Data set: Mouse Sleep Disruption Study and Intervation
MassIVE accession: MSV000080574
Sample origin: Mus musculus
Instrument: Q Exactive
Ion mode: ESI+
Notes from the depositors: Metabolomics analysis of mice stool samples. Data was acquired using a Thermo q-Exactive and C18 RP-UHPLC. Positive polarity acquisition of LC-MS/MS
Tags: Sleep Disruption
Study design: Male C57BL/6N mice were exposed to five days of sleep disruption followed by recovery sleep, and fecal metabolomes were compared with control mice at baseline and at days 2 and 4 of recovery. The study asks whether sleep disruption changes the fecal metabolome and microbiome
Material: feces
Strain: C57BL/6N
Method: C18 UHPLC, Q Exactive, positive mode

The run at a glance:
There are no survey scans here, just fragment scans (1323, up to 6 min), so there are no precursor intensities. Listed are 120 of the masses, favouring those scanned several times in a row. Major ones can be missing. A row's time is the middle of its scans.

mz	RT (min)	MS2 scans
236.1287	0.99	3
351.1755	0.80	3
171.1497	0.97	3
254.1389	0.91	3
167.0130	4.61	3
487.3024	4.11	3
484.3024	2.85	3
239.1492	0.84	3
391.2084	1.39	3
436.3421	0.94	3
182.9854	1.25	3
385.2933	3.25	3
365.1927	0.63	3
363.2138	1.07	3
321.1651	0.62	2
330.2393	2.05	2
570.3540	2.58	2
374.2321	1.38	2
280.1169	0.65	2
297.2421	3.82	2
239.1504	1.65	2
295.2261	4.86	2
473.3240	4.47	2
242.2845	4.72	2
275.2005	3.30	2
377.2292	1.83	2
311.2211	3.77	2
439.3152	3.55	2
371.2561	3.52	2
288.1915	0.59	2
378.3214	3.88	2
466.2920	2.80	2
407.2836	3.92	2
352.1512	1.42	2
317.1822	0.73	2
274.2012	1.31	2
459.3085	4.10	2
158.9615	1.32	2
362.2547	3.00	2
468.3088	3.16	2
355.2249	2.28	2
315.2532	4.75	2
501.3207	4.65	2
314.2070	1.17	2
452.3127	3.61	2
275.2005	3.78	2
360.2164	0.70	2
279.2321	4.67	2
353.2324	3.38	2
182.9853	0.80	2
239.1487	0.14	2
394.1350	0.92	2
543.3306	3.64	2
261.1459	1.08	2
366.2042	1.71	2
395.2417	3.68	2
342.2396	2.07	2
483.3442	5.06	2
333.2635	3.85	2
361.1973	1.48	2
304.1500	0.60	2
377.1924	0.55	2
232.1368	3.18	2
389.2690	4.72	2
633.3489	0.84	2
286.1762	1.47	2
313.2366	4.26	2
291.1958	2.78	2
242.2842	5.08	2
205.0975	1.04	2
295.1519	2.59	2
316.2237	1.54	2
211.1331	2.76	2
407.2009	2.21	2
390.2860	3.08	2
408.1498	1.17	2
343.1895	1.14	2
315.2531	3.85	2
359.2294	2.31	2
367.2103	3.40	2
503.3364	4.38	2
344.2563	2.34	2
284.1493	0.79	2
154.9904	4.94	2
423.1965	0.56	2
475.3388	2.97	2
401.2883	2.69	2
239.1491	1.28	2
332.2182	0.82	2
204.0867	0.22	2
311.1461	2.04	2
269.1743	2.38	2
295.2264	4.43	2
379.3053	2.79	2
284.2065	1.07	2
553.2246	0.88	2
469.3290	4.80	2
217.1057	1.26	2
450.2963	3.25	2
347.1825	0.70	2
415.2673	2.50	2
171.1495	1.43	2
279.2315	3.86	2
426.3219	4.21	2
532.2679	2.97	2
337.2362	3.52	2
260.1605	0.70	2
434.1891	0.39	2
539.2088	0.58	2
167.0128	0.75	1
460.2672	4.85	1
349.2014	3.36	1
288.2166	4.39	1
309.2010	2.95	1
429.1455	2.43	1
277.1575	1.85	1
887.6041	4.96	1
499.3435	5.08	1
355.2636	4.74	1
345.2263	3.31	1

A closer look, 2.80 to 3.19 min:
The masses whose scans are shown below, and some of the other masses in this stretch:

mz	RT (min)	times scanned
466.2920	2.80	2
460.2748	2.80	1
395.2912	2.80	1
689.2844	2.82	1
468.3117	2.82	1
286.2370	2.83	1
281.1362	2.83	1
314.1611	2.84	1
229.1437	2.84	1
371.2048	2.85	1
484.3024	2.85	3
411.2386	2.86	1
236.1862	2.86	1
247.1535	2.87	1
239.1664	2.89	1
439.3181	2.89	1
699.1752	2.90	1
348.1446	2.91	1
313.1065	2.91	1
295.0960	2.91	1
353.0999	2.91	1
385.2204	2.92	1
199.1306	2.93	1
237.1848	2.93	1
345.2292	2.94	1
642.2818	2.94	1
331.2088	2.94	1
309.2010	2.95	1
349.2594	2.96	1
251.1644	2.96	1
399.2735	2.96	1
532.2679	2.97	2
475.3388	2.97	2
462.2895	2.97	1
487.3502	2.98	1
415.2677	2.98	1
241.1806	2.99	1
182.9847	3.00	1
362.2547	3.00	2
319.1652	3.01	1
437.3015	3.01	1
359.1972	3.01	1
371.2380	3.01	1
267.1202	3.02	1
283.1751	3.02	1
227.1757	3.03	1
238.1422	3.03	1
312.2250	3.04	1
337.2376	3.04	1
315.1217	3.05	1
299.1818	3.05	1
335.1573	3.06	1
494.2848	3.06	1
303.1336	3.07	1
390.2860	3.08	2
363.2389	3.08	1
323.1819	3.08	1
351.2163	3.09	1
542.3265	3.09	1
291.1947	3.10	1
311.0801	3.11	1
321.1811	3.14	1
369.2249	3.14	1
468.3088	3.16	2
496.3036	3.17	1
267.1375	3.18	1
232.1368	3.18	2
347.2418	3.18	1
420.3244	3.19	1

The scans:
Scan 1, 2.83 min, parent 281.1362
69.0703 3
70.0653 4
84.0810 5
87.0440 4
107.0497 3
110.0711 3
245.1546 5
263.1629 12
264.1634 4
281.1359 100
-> Small ions: 110.0711 C5H8N3+, 87.0440 C4H7O2+, 84.0810 C5H10N+, 70.0653 C4H8N+, 69.0703 C5H9+.

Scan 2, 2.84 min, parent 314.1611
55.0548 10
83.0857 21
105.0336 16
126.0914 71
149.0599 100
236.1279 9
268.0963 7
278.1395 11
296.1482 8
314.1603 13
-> Best ion formula, uncertain: C15H24NO6+. Confidence 0.78.
Peak assignments:
55.0548 C4H7+
83.0857 C6H11+
105.0336 C7H5O+
126.0914 C7H12NO+
149.0599 C9H9O2+
236.1279 C13H18NO3+ (loss of C2H6O3)
278.1395 C15H20NO4+ (loss of 2 H2O)
296.1482 C15H22NO5+ (loss of H2O)
314.1603 C15H24NO6+ (precursor)

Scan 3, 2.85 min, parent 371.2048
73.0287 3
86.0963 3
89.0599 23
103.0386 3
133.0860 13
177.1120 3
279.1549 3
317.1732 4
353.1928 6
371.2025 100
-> Mass differences fit 3 H2O to 317.1732. Small ions: 103.0386 C4H7O3+, 89.0599 C4H9O2+, 86.0963 C5H12N+, 73.0287 C3H5O2+.

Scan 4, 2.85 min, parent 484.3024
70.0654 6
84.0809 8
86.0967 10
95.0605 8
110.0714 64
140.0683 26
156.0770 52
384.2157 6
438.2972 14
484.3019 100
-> Best ion formula, uncertain: C24H42N3O7+. This ion alone may not settle the call. Confidence 0.72.
Peak assignments:
70.0654 C4H8N+
84.0809 C5H10N+
86.0967 C5H12N+
95.0605 C5H7N2+
110.0714 C5H8N3+
156.0770 C6H10N3O2+
384.2157 C23H30NO4+
438.2972 C23H40N3O5+ (loss of CH2O2)
484.3019 C24H42N3O7+ (precursor)

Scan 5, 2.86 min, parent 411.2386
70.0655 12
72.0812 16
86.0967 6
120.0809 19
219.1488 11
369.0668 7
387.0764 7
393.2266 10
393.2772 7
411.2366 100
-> Small ions: 120.0809 C8H10N+, 86.0967 C5H12N+, 72.0812 C4H10N+, 70.0655 C4H8N+.

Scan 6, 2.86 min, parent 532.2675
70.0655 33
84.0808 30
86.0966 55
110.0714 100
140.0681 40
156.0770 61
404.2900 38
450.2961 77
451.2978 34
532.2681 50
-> Small ions: 86.0966 C5H12N+, 84.0808 C5H10N+, 70.0655 C4H8N+. Tentative formulas, best first: C24H42N3O8S+ 0.24.

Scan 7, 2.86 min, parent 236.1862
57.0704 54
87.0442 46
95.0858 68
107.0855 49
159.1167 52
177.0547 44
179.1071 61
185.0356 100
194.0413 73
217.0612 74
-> Small ions: 57.0704 C4H9+.

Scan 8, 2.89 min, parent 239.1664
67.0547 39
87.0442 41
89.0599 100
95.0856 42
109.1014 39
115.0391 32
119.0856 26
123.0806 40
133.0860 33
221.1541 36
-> Small ions: 67.0547 C5H7+.

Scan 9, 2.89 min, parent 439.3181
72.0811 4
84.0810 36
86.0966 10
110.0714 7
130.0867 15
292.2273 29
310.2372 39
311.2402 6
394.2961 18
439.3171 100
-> Mass differences fit CH3NO to 394.2961. Small ions: 130.0867 C6H12NO2+, 110.0714 C5H8N3+, 86.0966 C5H12N+, 84.0810 C5H10N+, 72.0811 C4H10N+. Tentative formulas, best first: C24H43N2O5+ 0.16.

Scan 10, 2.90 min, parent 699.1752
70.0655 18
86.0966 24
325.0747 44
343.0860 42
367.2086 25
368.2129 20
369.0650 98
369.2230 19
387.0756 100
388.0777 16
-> Small ions: 86.0966 C5H12N+, 70.0655 C4H8N+. Tentative formulas, best first: C38H32KN2O9+ 0.09.

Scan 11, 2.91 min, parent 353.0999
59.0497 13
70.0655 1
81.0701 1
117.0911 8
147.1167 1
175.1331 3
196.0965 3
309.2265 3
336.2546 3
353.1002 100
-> Best ion formula, uncertain: C18H18NaO6+. Confidence 0.59.
Peak assignments:
59.0497 C3H7O+
81.0701 C6H9+
117.0911 C6H13O2+
147.1167 C11H15+
353.1002 C18H18NaO6+ (precursor)

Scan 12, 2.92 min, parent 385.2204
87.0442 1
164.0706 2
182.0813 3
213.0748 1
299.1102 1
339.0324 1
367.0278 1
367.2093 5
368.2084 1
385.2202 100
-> Mass differences fit H2O to 367.2093. Small ions: 87.0442 C4H7O2+.

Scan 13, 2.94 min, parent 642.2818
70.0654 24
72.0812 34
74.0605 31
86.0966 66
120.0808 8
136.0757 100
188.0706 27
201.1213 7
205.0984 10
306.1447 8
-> C31H40N5O10+; most likely C31H39N5O10 as [M+H]+. No structure assigned. Confidence 0.80.
Ranked candidates for C31H39N5O10 [M+H]+:
CC(O)C(=O)NC(C(=O)NC(Cc1ccc(O)cc1)C(=O)NC(C(=O)NC(Cc1c[nH]c2ccccc12)C(=O)O)C(C)O)C(C)O (in silico): 0.10
not listed: 0.90
Peak assignments:
70.0654 C4H8N+
72.0812 C4H10N+
74.0605 C3H8NO+
86.0966 C5H12N+
120.0808 C8H10N+
136.0757 C8H10NO+
188.0706 C11H10NO2+
205.0984 C11H13N2O2+
306.1447 C15H20N3O4+

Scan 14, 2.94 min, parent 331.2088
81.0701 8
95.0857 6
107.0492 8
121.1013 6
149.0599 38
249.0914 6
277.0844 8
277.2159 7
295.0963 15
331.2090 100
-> Best ion formula, uncertain: C15H32NaO6+. This ion alone may not settle the call.

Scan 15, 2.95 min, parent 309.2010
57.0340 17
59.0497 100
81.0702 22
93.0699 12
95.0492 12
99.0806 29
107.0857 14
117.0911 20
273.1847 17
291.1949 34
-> Small ions: 117.0911 C6H13O2+, 107.0857 C8H11+, 99.0806 C6H11O+, 95.0492 C6H7O+, 93.0699 C7H9+, 81.0702 C6H9+, 59.0497 C3H7O+, 57.0340 C3H5O+.

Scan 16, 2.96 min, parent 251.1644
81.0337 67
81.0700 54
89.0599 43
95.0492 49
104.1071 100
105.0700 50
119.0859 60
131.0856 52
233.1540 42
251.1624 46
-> Mass differences fit H2O to 233.1540. Small ions: 131.0856 C10H11+, 119.0859 C9H11+, 105.0700 C8H9+, 104.1071 C5H14NO+, 95.0492 C6H7O+, 89.0599 C4H9O2+, 81.0700 C6H9+, 81.0337 C5H5O+.

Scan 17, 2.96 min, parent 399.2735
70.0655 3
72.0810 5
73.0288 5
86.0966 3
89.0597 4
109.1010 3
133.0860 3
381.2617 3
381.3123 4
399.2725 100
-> Mass differences fit H2O to 381.2617. Small ions: 133.0860 C6H13O3+, 109.1010 C8H13+, 89.0597 C4H9O2+, 86.0966 C5H12N+, 73.0288 C3H5O2+, 72.0810 C4H10N+, 70.0655 C4H8N+.

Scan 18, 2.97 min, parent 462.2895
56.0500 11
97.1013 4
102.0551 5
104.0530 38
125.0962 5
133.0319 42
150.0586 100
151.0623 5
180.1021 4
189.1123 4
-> Best ion formula, uncertain: C23H44NO6S+. Confidence 0.72.
Peak assignments:
56.0500 C3H6N+
97.1013 C7H13+
102.0551 C4H8NO2+
104.0530 C4H10NS+
125.0962 C8H13O+
133.0319 C5H9O2S+
150.0586 C5H12NO2S+

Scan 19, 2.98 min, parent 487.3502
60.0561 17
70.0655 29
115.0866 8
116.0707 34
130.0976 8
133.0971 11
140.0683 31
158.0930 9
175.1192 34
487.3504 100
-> Best ion formula, uncertain: C27H48N2NaO4+. Confidence 0.82. Likely class: Steroids and steroid derivatives. This ion alone may not settle the call.
Peak assignments:
70.0655 C4H8N+
115.0866 C5H11N2O+
116.0707 C5H10NO2+
133.0971 C5H13N2O2+
140.0683 C5H11NNaO2+
487.3504 C27H48N2NaO4+ (precursor)

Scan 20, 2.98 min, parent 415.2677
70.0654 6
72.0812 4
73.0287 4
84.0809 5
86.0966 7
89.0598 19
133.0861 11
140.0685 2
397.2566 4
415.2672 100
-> Mass differences fit H2O to 397.2566. Small ions: 133.0861 C6H13O3+, 89.0598 C4H9O2+, 86.0966 C5H12N+, 84.0809 C5H10N+, 73.0287 C3H5O2+, 72.0812 C4H10N+, 70.0654 C4H8N+.

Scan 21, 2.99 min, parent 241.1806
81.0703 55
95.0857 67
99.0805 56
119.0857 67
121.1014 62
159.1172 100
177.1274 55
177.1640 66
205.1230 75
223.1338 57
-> Mass differences fit CH2O2 + H2O to 177.1640. Small ions: 121.1014 C9H13+, 99.0805 C6H11O+, 95.0857 C7H11+, 81.0703 C6H9+.

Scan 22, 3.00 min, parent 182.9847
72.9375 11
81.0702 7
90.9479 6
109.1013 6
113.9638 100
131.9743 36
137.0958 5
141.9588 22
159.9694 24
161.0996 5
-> Reads as inorganic or metal-containing ion. Confidence 0.80.

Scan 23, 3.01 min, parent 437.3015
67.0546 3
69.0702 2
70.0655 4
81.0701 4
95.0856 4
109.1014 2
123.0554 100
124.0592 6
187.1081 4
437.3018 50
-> Best ion formula, uncertain: C24H41N2O5+. A better scan would help confirm this. Confidence 0.66.
Peak assignments:
81.0701 C6H9+
123.0554 C6H7N2O+
437.3018 C24H41N2O5+ (precursor)

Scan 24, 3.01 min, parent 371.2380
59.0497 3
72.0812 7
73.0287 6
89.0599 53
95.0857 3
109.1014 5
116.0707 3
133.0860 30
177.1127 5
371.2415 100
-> Small ions: 133.0860 C6H13O3+, 109.1014 C8H13+, 89.0599 C4H9O2+, 73.0287 C3H5O2+, 72.0812 C4H10N+.

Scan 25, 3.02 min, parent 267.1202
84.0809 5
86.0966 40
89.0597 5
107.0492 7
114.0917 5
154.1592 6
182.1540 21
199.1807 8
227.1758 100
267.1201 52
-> Small ions: 114.0917 C6H12NO+, 89.0597 C4H9O2+, 86.0966 C5H12N+, 84.0809 C5H10N+.

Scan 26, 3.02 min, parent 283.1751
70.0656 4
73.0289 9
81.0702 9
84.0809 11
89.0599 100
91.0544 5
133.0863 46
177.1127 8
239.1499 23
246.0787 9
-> Small ions: 133.0863 C6H13O3+, 89.0599 C4H9O2+, 84.0809 C5H10N+, 81.0702 C6H9+, 73.0289 C3H5O2+.

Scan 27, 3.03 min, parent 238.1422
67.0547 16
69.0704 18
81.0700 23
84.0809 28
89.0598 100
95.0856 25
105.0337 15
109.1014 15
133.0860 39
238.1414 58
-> Small ions: 133.0860 C6H13O3+, 109.1014 C8H13+, 95.0856 C7H11+, 89.0598 C4H9O2+, 84.0809 C5H10N+, 81.0700 C6H9+, 69.0704 C5H9+, 67.0547 C5H7+.

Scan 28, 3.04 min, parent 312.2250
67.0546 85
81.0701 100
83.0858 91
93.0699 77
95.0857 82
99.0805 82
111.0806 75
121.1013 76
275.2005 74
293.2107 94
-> Small ions: 111.0806 C7H11O+, 99.0805 C6H11O+, 95.0857 C7H11+, 93.0699 C7H9+, 83.0858 C6H11+, 81.0701 C6H9+, 67.0546 C5H7+.

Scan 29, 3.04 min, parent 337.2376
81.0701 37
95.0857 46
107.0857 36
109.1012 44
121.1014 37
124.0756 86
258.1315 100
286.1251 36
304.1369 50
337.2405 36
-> Small ions: 121.1014 C9H13+, 109.1012 C8H13+, 107.0857 C8H11+, 95.0857 C7H11+, 81.0701 C6H9+.

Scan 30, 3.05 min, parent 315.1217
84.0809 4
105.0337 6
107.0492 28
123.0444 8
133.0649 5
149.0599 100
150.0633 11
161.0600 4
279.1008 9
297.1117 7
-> C18H19O5+; most likely C18H18O5 as [M+H]+. No structure assigned. Confidence 0.99. Likely class: Furanoid lignans.
Ranked candidates for C18H18O5 [M+H]+:
4-Hydroxyenterolactone, O=C1OCC(Cc2cccc(O)c2)C1Cc1ccc(O)c(O)c1: 0.23
4'-Hydroxyenterolactone, O=C1OCC(Cc2ccc(O)c(O)c2)C1Cc1cccc(O)c1: 0.20
5-Hydroxyenterolactone, O=C1OCC(Cc2cccc(O)c2)C1Cc1cc(O)cc(O)c1: 0.06
2'-Hydroxyenterolactone, O=C1OCC(Cc2cccc(O)c2O)C1Cc1cccc(O)c1: 0.05
not listed: 0.46
Peak assignments:
105.0337 C7H5O+
107.0492 C7H7O+
123.0444 C7H7O2+
133.0649 C9H9O+
149.0599 C9H9O2+
279.1008 C18H15O3+ (loss of 2 H2O)
297.1117 C18H17O4+ (loss of H2O)

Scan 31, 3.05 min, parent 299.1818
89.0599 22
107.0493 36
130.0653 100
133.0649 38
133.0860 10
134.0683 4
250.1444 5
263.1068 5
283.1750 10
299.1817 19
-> Small ions: 89.0599 C4H9O2+.

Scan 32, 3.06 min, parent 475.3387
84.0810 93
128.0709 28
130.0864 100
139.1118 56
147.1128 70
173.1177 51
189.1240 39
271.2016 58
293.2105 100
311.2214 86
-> Best ion formula, uncertain: C24H47N2O7+. Confidence 0.59.
Peak assignments:
84.0810 C5H10N+
128.0709 C6H10NO2+
130.0864 C6H12NO2+
139.1118 C9H15O+
147.1128 C6H15N2O2+
173.1177 C9H17O3+
189.1240 C8H17N2O3+
271.2016 C14H27N2O3+
311.2214 C18H31O4+

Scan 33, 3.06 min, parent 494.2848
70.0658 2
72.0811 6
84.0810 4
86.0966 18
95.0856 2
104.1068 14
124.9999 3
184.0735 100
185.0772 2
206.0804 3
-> Ion formula C23H45NO8P+; adduct and structure open. Confidence 0.99. Likely class: Glycerophospholipids.
Peak assignments:
72.0811 C4H10N+
86.0966 C5H12N+
104.1068 C5H14NO+
184.0735 C5H15NO4P+

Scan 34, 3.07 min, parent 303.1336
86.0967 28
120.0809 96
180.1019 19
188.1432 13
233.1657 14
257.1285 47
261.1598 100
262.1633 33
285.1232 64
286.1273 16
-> C16H19N2O4+; most likely C16H18N2O4 as [M+H]+. No structure assigned. A better scan would help confirm this. Confidence 0.83.
Peak assignments:
86.0967 C5H12N+
120.0809 C8H10N+
180.1019 C10H14NO2+
188.1432 C13H18N+
257.1285 C15H17N2O2+ (loss of CH2O2)
285.1232 C16H17N2O3+ (loss of H2O)

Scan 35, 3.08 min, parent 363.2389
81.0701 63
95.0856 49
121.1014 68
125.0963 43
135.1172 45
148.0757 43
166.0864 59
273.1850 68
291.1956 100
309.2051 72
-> C18H35O7+; most likely C18H34O7 as [M+H]+. No structure assigned. Confidence 0.94.
Peak assignments:
81.0701 C6H9+
95.0856 C7H11+
121.1014 C9H13+
125.0963 C8H13O+
135.1172 C10H15+
273.1850 C18H25O2+
291.1956 C18H27O3+
309.2051 C18H29O4+ (loss of 3 H2O)

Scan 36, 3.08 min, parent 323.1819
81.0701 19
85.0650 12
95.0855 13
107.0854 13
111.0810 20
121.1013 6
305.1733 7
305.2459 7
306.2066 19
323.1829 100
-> Small ions: 121.1013 C9H13+, 111.0810 C7H11O+, 107.0854 C8H11+, 95.0855 C7H11+, 85.0650 C5H9O+, 81.0701 C6H9+.

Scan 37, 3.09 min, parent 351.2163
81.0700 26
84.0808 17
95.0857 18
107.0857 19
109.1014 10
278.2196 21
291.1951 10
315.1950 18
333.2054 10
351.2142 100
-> Mass differences fit H2O to 333.2054, 2 H2O to 315.1950, C2H4O2 to 291.1951. Small ions: 109.1014 C8H13+, 107.0857 C8H11+, 95.0857 C7H11+, 84.0808 C5H10N+, 81.0700 C6H9+.

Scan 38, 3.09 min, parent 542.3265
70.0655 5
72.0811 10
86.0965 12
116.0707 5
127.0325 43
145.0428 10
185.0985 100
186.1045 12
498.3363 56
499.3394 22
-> Mass differences fit CO2 to 498.3363. Small ions: 116.0707 C5H10NO2+, 86.0965 C5H12N+, 72.0811 C4H10N+, 70.0655 C4H8N+.

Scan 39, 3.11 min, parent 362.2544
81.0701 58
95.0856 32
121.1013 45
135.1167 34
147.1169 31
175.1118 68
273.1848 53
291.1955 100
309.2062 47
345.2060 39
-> C18H36NO6+; most likely C18H32O6 as [M+NH4]+. No structure assigned. Confidence 0.96.
Ranked candidates for C18H32O6 [M+NH4]+:
delta14-10-PhytoF, CCC(O)C=CC1OC(C(O)CCCCCCCC(=O)O)CC1O: 0.13
delta14-9-PhytoF, CCC(O)C=CC(O)C1CC(O)C(CCCCCCCC(=O)O)O1: 0.09
delta10-13-PhytoF, CCC1OC(C(O)C=CC(O)CCCCCCCC(=O)O)CC1O: 0.04
FA 18:2+4O, CCC(O)C1CC(O)C(C=CC(O)CCCCCCCC(=O)O)O1: 0.04
not listed: 0.70
Peak assignments:
81.0701 C6H9+
95.0856 C7H11+
121.1013 C9H13+
135.1167 C10H15+
147.1169 C11H15+
175.1118 C12H15O+
273.1848 C18H25O2+
291.1955 C18H27O3+
309.2062 C18H29O4+ (loss of 2 H2O + NH3)

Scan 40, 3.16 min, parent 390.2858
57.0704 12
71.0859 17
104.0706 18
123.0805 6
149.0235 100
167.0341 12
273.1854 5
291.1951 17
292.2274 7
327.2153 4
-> Small ions: 104.0706 C4H10NO2+, 71.0859 C5H11+, 57.0704 C4H9+.

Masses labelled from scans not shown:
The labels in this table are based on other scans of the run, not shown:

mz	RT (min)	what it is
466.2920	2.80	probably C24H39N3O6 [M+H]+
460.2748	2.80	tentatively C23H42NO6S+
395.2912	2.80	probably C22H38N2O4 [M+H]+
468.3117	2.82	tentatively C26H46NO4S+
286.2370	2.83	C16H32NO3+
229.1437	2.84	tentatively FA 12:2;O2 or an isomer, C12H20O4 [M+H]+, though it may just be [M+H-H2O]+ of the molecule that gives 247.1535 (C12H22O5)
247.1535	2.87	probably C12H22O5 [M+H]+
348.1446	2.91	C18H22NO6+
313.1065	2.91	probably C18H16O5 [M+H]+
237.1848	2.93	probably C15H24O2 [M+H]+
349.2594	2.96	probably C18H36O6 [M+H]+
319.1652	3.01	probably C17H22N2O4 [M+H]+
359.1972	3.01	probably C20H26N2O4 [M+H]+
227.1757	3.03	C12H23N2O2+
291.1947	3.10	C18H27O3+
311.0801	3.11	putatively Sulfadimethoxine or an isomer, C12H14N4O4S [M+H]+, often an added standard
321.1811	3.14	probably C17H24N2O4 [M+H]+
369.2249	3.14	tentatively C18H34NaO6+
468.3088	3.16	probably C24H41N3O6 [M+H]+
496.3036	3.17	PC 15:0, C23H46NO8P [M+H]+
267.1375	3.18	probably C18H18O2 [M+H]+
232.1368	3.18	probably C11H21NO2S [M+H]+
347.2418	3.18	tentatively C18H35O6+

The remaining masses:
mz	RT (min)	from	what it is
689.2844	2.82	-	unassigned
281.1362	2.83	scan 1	unassigned
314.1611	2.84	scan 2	tentatively C15H24NO6+
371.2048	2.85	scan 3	unassigned
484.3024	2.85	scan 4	tentatively C24H42N3O7+
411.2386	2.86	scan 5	unassigned
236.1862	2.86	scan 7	unassigned
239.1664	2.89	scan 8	unassigned
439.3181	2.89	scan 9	unassigned
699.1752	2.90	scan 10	unassigned
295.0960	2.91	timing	probably [M+H-H2O]+ of the molecule that gives 313.1065 (C18H16O5)
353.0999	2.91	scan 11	tentatively C18H18NaO6+
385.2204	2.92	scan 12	unassigned
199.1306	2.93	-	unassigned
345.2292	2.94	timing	probably [M+H]+ of the molecule that gives 362.2547 (C18H32O6)
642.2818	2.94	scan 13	probably C31H39N5O10 [M+H]+
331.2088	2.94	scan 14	tentatively C15H32NaO6+
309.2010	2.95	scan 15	unassigned
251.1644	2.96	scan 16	unassigned
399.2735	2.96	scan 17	unassigned
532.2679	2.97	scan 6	unassigned
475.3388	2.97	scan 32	tentatively C24H47N2O7+
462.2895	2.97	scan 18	tentatively C23H44NO6S+
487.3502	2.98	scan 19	tentatively C27H48N2NaO4+
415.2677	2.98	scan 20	unassigned
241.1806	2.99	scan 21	unassigned
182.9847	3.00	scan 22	probably an inorganic or metal-containing ion
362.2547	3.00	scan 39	probably C18H32O6 [M+NH4]+
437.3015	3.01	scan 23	tentatively C24H41N2O5+
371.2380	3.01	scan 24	unassigned
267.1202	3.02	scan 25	unassigned
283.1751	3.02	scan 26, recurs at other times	unassigned (perhaps background, or a peak's tail)
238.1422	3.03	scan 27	unassigned
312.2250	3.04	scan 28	unassigned
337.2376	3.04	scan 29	unassigned
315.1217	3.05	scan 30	probably C18H18O5 [M+H]+
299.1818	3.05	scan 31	unassigned
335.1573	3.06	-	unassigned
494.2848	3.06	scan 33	C23H45NO8P+
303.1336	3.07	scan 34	probably C16H18N2O4 [M+H]+
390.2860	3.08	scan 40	unassigned
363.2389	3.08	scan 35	probably C18H34O7 [M+H]+
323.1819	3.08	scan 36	unassigned
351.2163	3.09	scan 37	unassigned
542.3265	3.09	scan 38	unassigned
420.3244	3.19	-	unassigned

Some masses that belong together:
- At 2.91 min, 2 masses probably come from one molecule, C18H16O5: 313.1065 [M+H]+ and 295.0960 [M+H-H2O]+.
- At 3.00 min, 2 masses probably come from one molecule, C18H32O6: 362.2547 [M+NH4]+ and 345.2292 [M+H]+.